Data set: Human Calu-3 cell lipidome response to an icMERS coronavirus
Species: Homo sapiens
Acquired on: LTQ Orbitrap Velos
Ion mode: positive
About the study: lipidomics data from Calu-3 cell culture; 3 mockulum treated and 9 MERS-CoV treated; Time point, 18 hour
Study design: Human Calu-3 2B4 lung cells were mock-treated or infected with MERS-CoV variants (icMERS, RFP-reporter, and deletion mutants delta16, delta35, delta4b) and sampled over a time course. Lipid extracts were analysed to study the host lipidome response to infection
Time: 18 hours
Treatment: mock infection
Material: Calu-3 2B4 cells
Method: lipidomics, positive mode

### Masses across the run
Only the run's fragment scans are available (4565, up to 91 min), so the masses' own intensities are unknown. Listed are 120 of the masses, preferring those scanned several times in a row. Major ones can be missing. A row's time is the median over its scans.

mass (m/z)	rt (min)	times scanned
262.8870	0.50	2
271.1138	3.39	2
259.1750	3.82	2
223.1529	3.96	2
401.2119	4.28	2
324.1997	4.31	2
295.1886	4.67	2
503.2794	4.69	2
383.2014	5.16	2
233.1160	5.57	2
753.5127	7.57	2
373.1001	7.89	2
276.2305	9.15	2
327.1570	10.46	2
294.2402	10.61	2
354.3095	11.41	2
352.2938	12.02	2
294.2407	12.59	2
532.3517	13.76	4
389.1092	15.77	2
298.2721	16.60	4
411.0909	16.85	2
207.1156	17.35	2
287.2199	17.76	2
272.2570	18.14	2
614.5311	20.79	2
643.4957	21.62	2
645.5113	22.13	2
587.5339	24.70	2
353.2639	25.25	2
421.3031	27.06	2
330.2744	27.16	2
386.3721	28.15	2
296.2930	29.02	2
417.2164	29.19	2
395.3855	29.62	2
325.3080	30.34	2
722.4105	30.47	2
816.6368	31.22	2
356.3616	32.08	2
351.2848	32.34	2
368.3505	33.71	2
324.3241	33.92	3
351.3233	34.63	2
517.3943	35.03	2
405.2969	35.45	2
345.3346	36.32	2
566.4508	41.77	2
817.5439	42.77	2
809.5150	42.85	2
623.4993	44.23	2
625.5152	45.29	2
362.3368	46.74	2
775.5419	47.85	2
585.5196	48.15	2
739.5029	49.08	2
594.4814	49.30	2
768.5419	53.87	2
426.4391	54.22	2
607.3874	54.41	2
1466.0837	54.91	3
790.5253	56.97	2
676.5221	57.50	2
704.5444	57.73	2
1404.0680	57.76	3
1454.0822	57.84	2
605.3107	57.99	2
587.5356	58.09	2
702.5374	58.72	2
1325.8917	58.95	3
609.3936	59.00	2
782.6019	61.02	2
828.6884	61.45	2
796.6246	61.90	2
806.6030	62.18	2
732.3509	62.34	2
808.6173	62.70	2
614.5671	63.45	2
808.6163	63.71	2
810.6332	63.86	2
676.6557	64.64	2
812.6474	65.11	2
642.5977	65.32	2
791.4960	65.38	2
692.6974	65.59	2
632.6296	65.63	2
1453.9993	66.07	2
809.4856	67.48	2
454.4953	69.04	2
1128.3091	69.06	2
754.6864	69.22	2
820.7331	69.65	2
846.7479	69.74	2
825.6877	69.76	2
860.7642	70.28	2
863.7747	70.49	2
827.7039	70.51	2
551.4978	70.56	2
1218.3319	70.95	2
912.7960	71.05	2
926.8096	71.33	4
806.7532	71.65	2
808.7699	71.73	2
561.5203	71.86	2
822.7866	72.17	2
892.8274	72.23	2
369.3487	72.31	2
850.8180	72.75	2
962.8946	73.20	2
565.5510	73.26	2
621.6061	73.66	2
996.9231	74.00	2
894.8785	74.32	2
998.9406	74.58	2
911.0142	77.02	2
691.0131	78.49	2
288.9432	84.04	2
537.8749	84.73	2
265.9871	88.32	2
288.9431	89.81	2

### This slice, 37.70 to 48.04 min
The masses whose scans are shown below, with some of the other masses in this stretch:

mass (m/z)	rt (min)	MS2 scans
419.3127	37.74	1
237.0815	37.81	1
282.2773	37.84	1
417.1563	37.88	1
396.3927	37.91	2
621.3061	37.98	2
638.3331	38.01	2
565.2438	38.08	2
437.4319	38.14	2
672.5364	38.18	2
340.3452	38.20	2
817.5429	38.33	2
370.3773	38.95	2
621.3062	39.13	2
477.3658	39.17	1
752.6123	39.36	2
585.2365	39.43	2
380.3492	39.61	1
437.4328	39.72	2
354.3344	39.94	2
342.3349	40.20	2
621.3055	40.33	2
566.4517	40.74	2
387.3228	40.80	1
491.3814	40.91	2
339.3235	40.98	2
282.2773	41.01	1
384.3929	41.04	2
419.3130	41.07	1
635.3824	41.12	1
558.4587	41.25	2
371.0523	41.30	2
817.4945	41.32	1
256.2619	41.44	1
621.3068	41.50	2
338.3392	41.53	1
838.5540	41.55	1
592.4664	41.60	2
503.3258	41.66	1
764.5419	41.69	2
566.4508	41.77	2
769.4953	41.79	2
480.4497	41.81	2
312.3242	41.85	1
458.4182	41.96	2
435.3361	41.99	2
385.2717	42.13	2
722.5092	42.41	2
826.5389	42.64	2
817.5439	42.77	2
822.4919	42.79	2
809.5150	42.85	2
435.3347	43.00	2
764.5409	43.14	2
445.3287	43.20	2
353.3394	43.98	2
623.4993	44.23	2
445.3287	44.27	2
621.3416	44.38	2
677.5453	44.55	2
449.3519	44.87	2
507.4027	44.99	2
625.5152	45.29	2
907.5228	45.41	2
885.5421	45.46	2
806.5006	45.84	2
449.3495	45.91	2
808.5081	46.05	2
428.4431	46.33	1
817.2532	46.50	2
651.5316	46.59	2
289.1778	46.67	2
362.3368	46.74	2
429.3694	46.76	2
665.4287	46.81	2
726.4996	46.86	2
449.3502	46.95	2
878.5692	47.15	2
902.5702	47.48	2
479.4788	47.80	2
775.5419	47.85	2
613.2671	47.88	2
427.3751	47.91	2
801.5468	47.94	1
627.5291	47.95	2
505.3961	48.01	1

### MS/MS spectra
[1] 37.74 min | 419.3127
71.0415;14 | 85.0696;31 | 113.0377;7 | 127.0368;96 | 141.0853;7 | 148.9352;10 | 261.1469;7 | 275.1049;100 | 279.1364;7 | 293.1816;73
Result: Composition C26H43O4+; not identified further. A better scan would help confirm this. Some main peaks are unassigned, so the spectrum may be mixed.

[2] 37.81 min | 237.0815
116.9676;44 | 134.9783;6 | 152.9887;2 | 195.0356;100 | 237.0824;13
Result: Likely inorganic or metal-containing ion.

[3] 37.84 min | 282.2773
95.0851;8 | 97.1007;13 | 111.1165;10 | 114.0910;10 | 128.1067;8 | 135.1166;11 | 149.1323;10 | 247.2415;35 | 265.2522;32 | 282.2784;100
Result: A weak lead: FA 18:1 amide, C18H35NO, [M+H]+.
Annotated peaks: m/z 95.0851 C7H11+ (loss of C11H25NO); m/z 97.1007 C7H13+ (loss of C11H23NO); m/z 111.1165 C8H15+ (loss of C10H21NO); m/z 114.0910 C6H12NO+ (loss of C12H24); m/z 128.1067 C7H14NO+ (loss of C11H22); m/z 135.1166 C10H15+; m/z 149.1323 C11H17+; m/z 247.2415 C18H31+ (loss of H2O + NH3); m/z 265.2522 C18H33O+ (loss of NH3); m/z 282.2784 C18H36NO+ (precursor)

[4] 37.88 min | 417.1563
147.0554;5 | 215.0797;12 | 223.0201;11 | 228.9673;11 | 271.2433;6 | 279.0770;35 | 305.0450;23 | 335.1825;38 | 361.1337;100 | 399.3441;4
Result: Best ion formula, uncertain: C19H31O6P2+. A better scan would help confirm this.

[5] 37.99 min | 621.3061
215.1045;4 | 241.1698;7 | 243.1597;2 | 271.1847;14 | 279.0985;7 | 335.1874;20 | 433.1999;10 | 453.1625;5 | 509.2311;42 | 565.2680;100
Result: Composition C33H51O7P2+; not identified further. A better scan would help confirm this.

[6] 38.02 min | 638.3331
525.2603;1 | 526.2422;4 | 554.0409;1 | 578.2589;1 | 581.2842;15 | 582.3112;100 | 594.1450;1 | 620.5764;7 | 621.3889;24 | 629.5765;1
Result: Best ion formula, uncertain: C33H54NO7P2+. This ion alone may not settle the call.
Annotated peaks: m/z 582.3112 C30H50NO6P2+ (loss of C3H4O)

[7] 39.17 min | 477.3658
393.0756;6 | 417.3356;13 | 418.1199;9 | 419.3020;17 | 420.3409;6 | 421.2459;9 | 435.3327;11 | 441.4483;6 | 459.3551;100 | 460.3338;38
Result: Composition C28H49N2O4+; not identified further.
Annotated peaks: m/z 417.3356 C27H45O3+ (loss of CH4N2O); m/z 419.3020 C25H41NO4+•; m/z 435.3327 C26H45NO4+•; m/z 459.3551 C28H47N2O3+ (loss of H2O)

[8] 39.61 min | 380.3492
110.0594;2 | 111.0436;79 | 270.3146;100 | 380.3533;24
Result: Ion C24H46NO2+, likely [M+H]+ of C24H45NO2; structure open.
Annotated peaks: m/z 111.0436 C6H7O2+; m/z 270.3146 C18H40N+ (loss of C6H6O2); m/z 380.3533 C24H46NO2+ (precursor)
Structure candidates for C24H45NO2 [M+H]+, most likely first: 0.23 CCCCCCCCCCCCCCCCCCNCc1ccc(CO)o1 (in silico); 0.77 something else

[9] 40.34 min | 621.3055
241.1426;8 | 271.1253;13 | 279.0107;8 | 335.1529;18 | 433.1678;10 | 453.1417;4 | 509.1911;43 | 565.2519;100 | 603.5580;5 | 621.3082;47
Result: Composition C33H51O7P2+; not identified further. A better scan would help confirm this.

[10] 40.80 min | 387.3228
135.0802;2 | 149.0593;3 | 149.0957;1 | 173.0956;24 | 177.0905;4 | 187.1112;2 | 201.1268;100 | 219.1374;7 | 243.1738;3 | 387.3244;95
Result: Best ion formula, uncertain: C26H43O2+.
Annotated peaks: m/z 173.0956 C12H13O+; m/z 177.0905 C11H13O2+; m/z 201.1268 C14H17O+ (loss of C12H26O); m/z 219.1374 C14H19O2+ (loss of C12H24); m/z 387.3244 C26H43O2+ (precursor)

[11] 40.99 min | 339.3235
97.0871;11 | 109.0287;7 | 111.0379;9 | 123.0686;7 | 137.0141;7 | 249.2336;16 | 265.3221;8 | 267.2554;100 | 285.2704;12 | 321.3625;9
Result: Best ion formula, uncertain: C22H43O2+. Some main peaks are unassigned, so the spectrum may be mixed.

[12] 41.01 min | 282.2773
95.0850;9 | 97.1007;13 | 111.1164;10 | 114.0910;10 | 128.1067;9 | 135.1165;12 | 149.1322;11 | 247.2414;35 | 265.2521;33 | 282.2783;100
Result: A weak lead: FA 18:1 amide, C18H35NO, [M+H]+.
Annotated peaks: m/z 95.0850 C7H11+ (loss of C11H25NO); m/z 97.1007 C7H13+ (loss of C11H23NO); m/z 111.1164 C8H15+ (loss of C10H21NO); m/z 114.0910 C6H12NO+ (loss of C12H24); m/z 128.1067 C7H14NO+ (loss of C11H22); m/z 135.1165 C10H15+; m/z 149.1322 C11H17+; m/z 247.2414 C18H31+ (loss of H2O + NH3); m/z 265.2521 C18H33O+ (loss of NH3); m/z 282.2783 C18H36NO+ (precursor)

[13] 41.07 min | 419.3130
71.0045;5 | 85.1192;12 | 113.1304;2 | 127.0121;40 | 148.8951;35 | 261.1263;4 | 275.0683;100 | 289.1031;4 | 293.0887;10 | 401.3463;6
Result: Composition C26H43O4+; not identified further. A better scan would help confirm this. Some main peaks are unassigned, so the spectrum may be mixed.

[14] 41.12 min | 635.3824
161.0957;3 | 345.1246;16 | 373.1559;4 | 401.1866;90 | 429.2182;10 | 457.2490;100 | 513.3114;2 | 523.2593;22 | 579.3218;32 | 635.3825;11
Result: Neutral losses: C4H8 to 579.3218. Tentative formulas, best first: C39H56O5P+ 0.38. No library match.

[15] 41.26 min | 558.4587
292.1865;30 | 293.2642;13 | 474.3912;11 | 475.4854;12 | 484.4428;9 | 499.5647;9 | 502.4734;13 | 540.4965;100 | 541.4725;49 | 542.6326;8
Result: Composition C34H60N3O3+; not identified further. A better scan would help confirm this.

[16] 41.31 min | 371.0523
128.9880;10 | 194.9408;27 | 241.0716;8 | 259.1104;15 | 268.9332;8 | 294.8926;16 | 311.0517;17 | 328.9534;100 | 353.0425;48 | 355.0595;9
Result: Likely metal adduct ion. A better scan would help confirm this.

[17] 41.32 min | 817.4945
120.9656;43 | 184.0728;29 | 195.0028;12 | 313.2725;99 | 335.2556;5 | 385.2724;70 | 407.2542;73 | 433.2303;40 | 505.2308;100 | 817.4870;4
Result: Best ion formula, uncertain: C44H75NaO10P+.
Annotated peaks: m/z 195.0028 C3H9NaO6P+; m/z 313.2725 C19H37O3+; m/z 385.2724 C25H37O3+; m/z 433.2303 C19H39NaO7P+; m/z 505.2308 C25H39NaO7P+; m/z 817.4870 C44H75NaO10P+ (precursor)

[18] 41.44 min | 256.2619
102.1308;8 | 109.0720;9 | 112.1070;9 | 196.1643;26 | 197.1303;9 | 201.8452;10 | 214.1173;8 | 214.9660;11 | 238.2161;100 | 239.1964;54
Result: Best ion formula, uncertain: C16H34NO+. Some main peaks are unassigned, so the spectrum may be mixed.

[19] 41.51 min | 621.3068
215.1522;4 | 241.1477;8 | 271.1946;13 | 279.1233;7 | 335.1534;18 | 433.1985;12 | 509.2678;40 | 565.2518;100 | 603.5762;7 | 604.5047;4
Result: Composition C33H51O7P2+; not identified further. A better scan would help confirm this.

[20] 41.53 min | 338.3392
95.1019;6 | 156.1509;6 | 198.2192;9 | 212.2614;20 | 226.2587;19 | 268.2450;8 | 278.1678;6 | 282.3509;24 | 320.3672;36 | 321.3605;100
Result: Best ion formula, uncertain: C22H44NO+. A better scan would help confirm this.

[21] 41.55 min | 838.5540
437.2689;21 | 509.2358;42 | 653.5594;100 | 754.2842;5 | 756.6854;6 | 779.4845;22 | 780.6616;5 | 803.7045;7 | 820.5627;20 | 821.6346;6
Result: Best ion formula, uncertain: C46H81NO10P+. Likely class: Glycerophospholipids.
Annotated peaks: m/z 437.2689 C28H37O4+; m/z 653.5594 C40H78O4P+ (loss of C6H3NO6); m/z 779.4845 C43H72O10P+ (loss of C3H9N)

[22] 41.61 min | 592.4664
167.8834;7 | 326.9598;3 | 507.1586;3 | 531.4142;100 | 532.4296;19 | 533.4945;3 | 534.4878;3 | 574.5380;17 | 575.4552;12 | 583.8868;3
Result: Composition C32H67NO6P+; not identified further. Likely class: Glycerophospholipids. A better scan would help confirm this.
Annotated peaks: m/z 531.4142 C30H60O5P+ (loss of C2H7NO)

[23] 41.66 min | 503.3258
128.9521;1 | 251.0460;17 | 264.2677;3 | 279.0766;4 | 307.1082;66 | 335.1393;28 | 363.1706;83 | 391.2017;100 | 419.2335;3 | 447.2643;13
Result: [M+H]+ of C30H47O4P; best candidate, uncertain: bis(2,4-ditert-butylphenyl) ethyl phosphate, CCOP(=O)(Oc1ccc(C(C)(C)C)cc1C(C)(C)C)Oc1ccc(C(C)(C)C)cc1C(C)(C)C. Likely class: Organic phosphoric acids and derivatives.
Annotated peaks: m/z 251.0460 C12H12O4P+; m/z 279.0766 C14H16O4P+; m/z 307.1082 C16H20O4P+ (loss of C14H28); m/z 335.1393 C18H24O4P+ (loss of C12H24); m/z 363.1706 C20H28O4P+ (loss of C10H20); m/z 391.2017 C22H32O4P+ (loss of C8H16); m/z 447.2643 C26H40O4P+ (loss of C4H8)
Structure candidates for C30H47O4P [M+H]+, most likely first: 0.65 bis(2,4-ditert-butylphenyl) ethyl phosphate, CCOP(=O)(Oc1ccc(C(C)(C)C)cc1C(C)(C)C)Oc1ccc(C(C)(C)C)cc1C(C)(C)C; 0.35 something else

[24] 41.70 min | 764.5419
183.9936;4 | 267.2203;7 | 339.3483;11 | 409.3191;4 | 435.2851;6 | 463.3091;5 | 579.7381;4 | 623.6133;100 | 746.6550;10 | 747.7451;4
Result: Best ion formula, uncertain: C40H79NO10P+. A better scan would help confirm this. Some main peaks are unassigned, so the spectrum may be mixed.

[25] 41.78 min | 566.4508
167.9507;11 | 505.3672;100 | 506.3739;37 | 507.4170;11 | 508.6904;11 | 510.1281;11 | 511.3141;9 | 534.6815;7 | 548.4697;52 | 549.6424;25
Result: Composition C30H65NO6P+; not identified further. A better scan would help confirm this. Some main peaks are unassigned, so the spectrum may be mixed.

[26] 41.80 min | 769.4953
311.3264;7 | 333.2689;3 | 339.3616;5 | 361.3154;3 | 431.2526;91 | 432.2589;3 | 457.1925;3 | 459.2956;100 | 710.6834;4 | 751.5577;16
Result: Best ion formula, uncertain: C40H75NaO10P+. This ion alone may not settle the call.

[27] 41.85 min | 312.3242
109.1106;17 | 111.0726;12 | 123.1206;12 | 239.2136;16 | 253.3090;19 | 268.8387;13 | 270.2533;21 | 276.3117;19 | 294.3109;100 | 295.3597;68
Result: Best ion formula, uncertain: C20H42NO+.

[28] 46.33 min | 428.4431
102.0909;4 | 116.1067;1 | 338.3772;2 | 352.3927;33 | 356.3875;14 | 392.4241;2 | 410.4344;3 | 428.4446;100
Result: Composition C27H58NO2+; not identified further.
Annotated peaks: m/z 102.0909 C5H12NO+; m/z 338.3772 C23H48N+ (loss of C4H10O2); m/z 352.3927 C24H50N+ (loss of C3H8O2); m/z 356.3875 C23H50NO+ (loss of C4H8O); m/z 392.4241 C27H54N+ (loss of 2 H2O); m/z 410.4344 C27H56NO+ (loss of H2O); m/z 428.4446 C27H58NO2+ (precursor)

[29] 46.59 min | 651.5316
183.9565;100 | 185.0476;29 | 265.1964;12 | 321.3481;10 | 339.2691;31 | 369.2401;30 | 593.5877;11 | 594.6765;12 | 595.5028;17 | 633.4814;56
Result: Composition C43H71O4+; not identified further. A better scan would help confirm this. Some main peaks are unassigned, so the spectrum may be mixed.

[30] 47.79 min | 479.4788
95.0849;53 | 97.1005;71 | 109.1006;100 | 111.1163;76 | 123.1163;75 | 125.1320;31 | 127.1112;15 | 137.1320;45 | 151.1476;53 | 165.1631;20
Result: The ion is best explained as C32H63O2+.
Annotated peaks: m/z 95.0849 C7H11+; m/z 97.1005 C7H13+; m/z 109.1006 C8H13+; m/z 111.1163 C8H15+; m/z 123.1163 C9H15+; m/z 125.1320 C9H17+; m/z 127.1112 C8H15O+; m/z 137.1320 C10H17+; m/z 151.1476 C11H19+; m/z 165.1631 C12H21+

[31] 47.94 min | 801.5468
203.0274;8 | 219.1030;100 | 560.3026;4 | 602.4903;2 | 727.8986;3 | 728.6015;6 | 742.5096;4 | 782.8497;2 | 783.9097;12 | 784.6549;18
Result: Best ion formula, uncertain: C48H73N4O6+. This ion alone may not settle the call.
Annotated peaks: m/z 219.1030 C16H13N+•

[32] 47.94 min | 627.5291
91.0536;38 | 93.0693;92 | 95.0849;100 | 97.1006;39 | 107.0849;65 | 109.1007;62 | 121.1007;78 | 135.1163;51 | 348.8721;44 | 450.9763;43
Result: Ion C41H71O4+, likely [M+H-H2O]+ of C41H72O5; structure open. Likely class: Glycerolipids.
Annotated peaks: m/z 91.0536 C7H7+; m/z 93.0693 C7H9+; m/z 95.0849 C7H11+; m/z 97.1006 C7H13+; m/z 107.0849 C8H11+; m/z 109.1007 C8H13+; m/z 121.1007 C9H13+; m/z 135.1163 C10H15+

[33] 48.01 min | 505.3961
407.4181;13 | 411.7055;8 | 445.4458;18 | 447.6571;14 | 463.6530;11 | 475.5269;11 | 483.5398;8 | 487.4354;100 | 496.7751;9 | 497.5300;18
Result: Best ion formula, uncertain: C30H53N2O4+. A better scan would help confirm this.

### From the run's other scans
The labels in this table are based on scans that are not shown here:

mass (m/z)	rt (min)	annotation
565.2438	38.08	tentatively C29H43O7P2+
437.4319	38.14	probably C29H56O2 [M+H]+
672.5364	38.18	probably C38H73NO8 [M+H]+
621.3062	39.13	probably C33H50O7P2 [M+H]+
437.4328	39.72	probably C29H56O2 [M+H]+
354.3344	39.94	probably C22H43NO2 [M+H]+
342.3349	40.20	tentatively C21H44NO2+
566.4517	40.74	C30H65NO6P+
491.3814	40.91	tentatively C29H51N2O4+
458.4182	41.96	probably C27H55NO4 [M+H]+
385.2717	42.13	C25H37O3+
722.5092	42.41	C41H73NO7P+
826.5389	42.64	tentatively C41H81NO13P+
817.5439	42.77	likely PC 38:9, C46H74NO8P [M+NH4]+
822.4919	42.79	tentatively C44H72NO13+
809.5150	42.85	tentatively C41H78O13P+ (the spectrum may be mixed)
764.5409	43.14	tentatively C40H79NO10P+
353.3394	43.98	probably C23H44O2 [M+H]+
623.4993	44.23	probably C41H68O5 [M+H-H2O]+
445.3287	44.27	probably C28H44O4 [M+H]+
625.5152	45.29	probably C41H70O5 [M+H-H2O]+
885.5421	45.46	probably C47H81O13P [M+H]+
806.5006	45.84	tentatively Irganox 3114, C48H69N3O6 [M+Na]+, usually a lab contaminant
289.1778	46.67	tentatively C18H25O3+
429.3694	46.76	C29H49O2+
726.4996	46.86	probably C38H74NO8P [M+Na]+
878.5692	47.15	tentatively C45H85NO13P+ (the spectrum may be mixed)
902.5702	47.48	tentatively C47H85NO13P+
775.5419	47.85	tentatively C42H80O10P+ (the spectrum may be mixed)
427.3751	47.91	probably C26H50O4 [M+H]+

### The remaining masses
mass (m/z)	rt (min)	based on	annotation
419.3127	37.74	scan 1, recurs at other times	probably C26H43O4+ (the spectrum may be mixed) (perhaps background, or a peak's tail)
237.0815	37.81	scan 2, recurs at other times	probably an inorganic or metal-containing ion (perhaps background, or a peak's tail)
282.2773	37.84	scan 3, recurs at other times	tentatively FA 18:1 amide, C18H35NO [M+H]+, usually a lab contaminant (perhaps background, or a peak's tail)
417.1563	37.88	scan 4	tentatively C19H31O6P2+
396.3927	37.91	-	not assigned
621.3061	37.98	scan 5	probably C33H51O7P2+
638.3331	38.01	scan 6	tentatively C33H54NO7P2+
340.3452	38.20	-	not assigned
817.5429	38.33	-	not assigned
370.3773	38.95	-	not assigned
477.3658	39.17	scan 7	C28H49N2O4+
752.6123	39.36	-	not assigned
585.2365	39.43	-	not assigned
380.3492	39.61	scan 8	probably C24H45NO2 [M+H]+
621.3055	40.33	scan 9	probably C33H51O7P2+
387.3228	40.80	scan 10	tentatively C26H43O2+
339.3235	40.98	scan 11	tentatively C22H43O2+ (the spectrum may be mixed)
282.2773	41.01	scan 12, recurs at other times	tentatively FA 18:1 amide, C18H35NO [M+H]+, usually a lab contaminant (perhaps background, or a peak's tail)
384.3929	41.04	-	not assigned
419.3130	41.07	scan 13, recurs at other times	probably C26H43O4+ (the spectrum may be mixed) (perhaps background, or a peak's tail)
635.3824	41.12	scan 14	not assigned
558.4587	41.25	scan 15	probably C34H60N3O3+
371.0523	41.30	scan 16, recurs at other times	probably a metal adduct ion (perhaps background, or a peak's tail)
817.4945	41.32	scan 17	tentatively C44H75NaO10P+
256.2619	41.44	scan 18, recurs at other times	tentatively C16H34NO+ (the spectrum may be mixed) (perhaps background, or a peak's tail)
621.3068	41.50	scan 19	probably C33H51O7P2+
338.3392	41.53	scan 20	tentatively C22H44NO+
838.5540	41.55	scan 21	tentatively C46H81NO10P+
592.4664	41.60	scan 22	probably C32H67NO6P+
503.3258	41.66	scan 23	tentatively bis(2,4-ditert-butylphenyl) ethyl phosphate, C30H47O4P [M+H]+, usually a lab contaminant
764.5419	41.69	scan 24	tentatively C40H79NO10P+ (the spectrum may be mixed)
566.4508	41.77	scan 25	probably C30H65NO6P+ (the spectrum may be mixed)
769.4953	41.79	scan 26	tentatively C40H75NaO10P+
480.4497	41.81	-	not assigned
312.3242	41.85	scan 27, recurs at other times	tentatively C20H42NO+ (perhaps background, or a peak's tail)
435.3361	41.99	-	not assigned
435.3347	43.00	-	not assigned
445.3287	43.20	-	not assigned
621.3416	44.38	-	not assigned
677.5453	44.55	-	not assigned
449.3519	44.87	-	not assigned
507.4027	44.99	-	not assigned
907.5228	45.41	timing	probably [M+Na]+ of the molecule that gives 885.5421 (C47H81O13P)
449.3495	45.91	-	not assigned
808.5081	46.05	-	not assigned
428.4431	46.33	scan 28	C27H58NO2+
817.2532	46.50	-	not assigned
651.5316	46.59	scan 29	probably C43H71O4+ (the spectrum may be mixed)
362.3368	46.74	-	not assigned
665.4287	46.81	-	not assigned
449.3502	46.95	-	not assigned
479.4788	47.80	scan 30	C32H63O2+
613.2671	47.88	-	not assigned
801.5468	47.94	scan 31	tentatively C48H73N4O6+
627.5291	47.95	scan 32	probably C41H72O5 [M+H-H2O]+
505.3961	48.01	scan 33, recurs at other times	tentatively C30H53N2O4+ (perhaps background, or a peak's tail)

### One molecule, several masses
- At 45.46 min, 2 masses probably come from one molecule, C47H81O13P: 885.5421 [M+H]+ and 907.5228 [M+Na]+.